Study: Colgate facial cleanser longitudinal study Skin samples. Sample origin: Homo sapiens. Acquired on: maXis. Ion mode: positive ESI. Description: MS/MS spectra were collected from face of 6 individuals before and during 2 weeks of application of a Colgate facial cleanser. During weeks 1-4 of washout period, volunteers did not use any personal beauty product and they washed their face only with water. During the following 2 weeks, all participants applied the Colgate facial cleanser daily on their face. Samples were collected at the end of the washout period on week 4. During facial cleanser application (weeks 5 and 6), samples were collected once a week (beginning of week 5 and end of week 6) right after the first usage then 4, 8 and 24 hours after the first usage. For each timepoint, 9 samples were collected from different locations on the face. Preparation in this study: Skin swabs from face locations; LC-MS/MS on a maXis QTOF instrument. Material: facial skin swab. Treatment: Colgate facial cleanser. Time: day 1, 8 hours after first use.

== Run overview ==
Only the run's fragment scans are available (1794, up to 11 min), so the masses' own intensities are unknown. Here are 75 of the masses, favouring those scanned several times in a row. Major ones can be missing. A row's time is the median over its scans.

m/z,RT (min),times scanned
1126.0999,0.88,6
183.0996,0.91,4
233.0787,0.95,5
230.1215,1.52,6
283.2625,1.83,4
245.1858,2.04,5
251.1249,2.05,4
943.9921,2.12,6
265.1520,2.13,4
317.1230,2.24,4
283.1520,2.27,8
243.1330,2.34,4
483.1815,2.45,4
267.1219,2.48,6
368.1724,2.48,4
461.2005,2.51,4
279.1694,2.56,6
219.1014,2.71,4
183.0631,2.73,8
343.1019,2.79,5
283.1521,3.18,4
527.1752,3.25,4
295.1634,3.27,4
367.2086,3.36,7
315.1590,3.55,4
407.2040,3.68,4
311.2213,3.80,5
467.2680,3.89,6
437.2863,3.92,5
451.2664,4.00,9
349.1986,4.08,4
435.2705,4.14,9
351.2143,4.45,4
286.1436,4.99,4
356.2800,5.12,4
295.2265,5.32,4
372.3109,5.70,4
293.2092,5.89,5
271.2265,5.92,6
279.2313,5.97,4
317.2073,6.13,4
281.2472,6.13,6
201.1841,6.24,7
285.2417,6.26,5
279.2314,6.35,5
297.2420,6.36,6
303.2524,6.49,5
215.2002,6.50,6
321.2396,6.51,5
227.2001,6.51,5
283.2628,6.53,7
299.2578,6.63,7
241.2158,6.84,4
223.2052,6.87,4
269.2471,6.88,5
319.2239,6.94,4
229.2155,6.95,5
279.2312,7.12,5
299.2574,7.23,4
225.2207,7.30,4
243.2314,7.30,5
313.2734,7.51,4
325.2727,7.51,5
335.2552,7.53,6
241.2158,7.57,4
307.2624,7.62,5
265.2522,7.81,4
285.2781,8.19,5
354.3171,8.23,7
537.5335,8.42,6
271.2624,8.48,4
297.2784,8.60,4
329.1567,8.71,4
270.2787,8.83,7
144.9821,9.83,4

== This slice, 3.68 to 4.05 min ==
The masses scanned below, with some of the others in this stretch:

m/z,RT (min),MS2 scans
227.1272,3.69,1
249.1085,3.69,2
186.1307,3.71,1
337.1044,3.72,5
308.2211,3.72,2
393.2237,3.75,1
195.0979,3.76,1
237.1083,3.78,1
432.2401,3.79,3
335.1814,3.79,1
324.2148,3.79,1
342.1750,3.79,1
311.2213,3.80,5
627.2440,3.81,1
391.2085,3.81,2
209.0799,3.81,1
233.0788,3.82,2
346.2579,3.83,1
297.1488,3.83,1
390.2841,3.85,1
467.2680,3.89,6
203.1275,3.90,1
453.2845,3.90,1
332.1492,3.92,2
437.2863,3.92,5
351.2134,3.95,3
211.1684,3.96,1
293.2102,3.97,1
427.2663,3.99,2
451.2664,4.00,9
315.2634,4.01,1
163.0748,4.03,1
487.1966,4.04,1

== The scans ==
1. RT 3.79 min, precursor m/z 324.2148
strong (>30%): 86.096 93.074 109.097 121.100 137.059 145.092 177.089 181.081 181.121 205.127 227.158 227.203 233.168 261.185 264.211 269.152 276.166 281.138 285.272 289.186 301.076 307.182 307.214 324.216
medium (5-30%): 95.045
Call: The ion is C18H30NO4+. This scan alone may not settle the call. Much of the strong signal is not assigned to this ion.

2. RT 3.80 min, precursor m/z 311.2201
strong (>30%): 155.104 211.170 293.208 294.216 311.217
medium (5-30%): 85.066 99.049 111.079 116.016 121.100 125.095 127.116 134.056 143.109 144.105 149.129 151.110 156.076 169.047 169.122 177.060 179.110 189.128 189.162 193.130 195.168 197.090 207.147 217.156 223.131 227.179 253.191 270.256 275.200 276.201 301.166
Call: Neutral losses: H2O to 293.208, 2 H2O to 275.200. No formula scored well. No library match.

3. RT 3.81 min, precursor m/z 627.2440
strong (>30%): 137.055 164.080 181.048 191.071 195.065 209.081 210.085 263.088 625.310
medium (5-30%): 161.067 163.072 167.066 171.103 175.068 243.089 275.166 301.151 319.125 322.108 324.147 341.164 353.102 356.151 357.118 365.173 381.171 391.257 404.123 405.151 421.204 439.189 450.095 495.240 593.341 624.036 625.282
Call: Tentative composition C33H39O12+. This scan alone may not settle the call.

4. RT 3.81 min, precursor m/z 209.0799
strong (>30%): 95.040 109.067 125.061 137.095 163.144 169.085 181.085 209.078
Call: Tentative composition C11H13O4+.

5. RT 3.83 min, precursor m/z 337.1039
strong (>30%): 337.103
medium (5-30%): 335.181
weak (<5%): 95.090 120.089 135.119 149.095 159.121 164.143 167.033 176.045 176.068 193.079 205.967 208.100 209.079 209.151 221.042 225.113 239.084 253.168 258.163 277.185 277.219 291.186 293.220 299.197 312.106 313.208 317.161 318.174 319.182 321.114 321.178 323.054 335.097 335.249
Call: Tentative composition C18H18NaO5+. This ion alone may not settle the call.

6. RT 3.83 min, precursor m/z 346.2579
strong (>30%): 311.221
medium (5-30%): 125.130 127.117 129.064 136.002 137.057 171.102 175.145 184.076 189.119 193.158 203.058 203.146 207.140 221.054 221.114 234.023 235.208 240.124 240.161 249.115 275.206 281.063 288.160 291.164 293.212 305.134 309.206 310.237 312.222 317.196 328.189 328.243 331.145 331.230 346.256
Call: Tentative composition C18H36NO5+.
Peak formulas, by exact mass:
  171.102: C9H15O3+
  293.212: C18H29O3+ loss of 2 H2O + NH3
  310.237: C18H32NO3+ loss of 2 H2O
  311.221: C18H31O4+ loss of H2O + NH3
  346.256: C18H36NO5+ (precursor)

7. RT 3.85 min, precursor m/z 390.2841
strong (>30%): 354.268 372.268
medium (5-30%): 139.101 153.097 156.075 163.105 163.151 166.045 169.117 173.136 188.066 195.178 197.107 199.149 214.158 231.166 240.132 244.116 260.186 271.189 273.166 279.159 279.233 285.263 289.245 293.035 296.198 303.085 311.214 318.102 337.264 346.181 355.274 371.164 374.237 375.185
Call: Tentative composition C20H40NO6+. This scan alone may not settle the call.

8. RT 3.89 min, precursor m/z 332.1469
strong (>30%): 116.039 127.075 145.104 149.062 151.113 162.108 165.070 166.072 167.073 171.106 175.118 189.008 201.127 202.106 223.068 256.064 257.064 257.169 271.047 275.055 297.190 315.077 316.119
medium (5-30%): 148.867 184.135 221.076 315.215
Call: Tentative composition C18H22NO5+. This scan alone may not settle the call. Much of the strong signal is not assigned to this ion.

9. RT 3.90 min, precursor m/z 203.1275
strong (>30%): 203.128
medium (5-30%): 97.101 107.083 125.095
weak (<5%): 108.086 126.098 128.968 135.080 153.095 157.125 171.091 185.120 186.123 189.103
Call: Ion C10H19O4+, likely [M+H]+ of C10H18O4; structure open. This scan alone may not settle the call.
Peak formulas, by exact mass:
  97.101: C7H13+
  125.095: C8H13O+ loss of C2H6O3
  135.080: C9H11O+
  203.128: C10H19O4+ (precursor)
Structure candidates for C10H18O4 [M+H]+, most likely first:
  COC(=O)CCCCCCCC(=O)O, p=0.44
  Sebacic acid, O=C(O)CCCCCCCCC(=O)O, p=0.17
  other, p=0.39

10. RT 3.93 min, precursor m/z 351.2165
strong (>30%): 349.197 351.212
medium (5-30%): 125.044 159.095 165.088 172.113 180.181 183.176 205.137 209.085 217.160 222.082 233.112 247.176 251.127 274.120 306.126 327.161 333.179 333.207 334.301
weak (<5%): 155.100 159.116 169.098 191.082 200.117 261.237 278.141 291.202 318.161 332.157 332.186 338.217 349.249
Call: Neutral losses: H2O to 333.207. Low-mass fragments fit 172.113 C12H14N+. No formula scored well. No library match.

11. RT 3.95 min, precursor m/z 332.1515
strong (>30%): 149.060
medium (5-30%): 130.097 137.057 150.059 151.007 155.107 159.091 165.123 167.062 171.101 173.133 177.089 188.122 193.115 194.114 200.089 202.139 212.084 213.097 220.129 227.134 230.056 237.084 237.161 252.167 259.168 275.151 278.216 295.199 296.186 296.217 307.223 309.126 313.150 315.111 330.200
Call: Tentative composition C18H22NO5+. This scan alone may not settle the call. Much of the strong signal is not assigned to this ion.

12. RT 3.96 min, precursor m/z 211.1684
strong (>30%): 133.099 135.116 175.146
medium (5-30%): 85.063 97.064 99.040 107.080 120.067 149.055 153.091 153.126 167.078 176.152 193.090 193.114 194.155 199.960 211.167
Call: Tentative composition C13H23O2+.

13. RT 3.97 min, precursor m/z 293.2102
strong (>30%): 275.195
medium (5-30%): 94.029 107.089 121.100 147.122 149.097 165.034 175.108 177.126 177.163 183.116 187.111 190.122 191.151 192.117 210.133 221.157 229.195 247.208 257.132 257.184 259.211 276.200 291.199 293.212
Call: Ion C18H29O3+, likely [M+H]+ of C18H28O3; structure open. Much of the strong signal is not assigned to this ion.

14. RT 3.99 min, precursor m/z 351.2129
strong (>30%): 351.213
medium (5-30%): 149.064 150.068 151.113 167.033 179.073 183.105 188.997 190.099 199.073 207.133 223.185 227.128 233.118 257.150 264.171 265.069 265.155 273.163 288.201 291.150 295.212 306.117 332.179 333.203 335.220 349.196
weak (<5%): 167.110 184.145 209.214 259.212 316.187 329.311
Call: Tentative composition C20H31O5+. This scan alone may not settle the call.

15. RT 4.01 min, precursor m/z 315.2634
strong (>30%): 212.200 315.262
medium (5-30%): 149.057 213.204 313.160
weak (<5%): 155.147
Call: Tentatively carboxymethyl-[3-(decanoylamino)propyl]-dimethylazanium, CCCCCCCCCC(=O)NCCC[N+](C)(C)CC(=O)O (C17H34N2O3, [M+H]+). This scan alone may not settle the call.
Peak formulas, by exact mass:
  212.200: C13H26NO+
  315.262: C17H35N2O3+ (precursor)
Structure candidates for C17H35N2O3 [M+H]+, most likely first:
  carboxymethyl-[3-(decanoylamino)propyl]-dimethylazanium, CCCCCCCCCC(=O)NCCC[N+](C)(C)CC(=O)O, p=0.68
  other, p=0.32

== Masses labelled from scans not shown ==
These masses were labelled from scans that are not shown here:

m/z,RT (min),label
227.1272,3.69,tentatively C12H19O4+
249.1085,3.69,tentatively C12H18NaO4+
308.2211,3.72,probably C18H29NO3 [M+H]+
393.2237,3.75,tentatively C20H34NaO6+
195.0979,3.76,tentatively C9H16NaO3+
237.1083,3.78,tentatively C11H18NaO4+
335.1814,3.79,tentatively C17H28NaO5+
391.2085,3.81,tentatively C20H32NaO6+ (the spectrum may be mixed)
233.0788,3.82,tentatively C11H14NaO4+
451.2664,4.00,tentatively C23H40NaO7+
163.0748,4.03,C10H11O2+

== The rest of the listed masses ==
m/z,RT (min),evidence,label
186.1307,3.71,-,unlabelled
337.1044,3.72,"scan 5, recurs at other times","tentatively C18H18NaO5+ (perhaps background, or a peak's tail)"
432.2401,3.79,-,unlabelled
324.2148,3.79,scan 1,probably C18H30NO4+ (the spectrum may be mixed)
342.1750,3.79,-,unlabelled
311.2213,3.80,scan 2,unlabelled
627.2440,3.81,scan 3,tentatively C33H39O12+
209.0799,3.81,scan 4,tentatively C11H13O4+
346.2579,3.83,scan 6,tentatively C18H36NO5+
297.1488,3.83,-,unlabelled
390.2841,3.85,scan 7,tentatively C20H40NO6+
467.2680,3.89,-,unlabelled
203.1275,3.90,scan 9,probably C10H18O4 [M+H]+
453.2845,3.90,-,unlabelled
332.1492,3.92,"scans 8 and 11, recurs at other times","tentatively C18H22NO5+ (the spectrum may be mixed) (perhaps background, or a peak's tail)"
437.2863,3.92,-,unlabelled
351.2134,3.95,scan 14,tentatively C20H31O5+
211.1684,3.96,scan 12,tentatively C13H23O2+
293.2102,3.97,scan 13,probably C18H28O3 [M+H]+ (the spectrum may be mixed)
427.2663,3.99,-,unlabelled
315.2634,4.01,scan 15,"tentatively carboxymethyl-[3-(decanoylamino)propyl]-dimethylazanium, C17H34N2O3 [M+H]+, usually a lab contaminant"
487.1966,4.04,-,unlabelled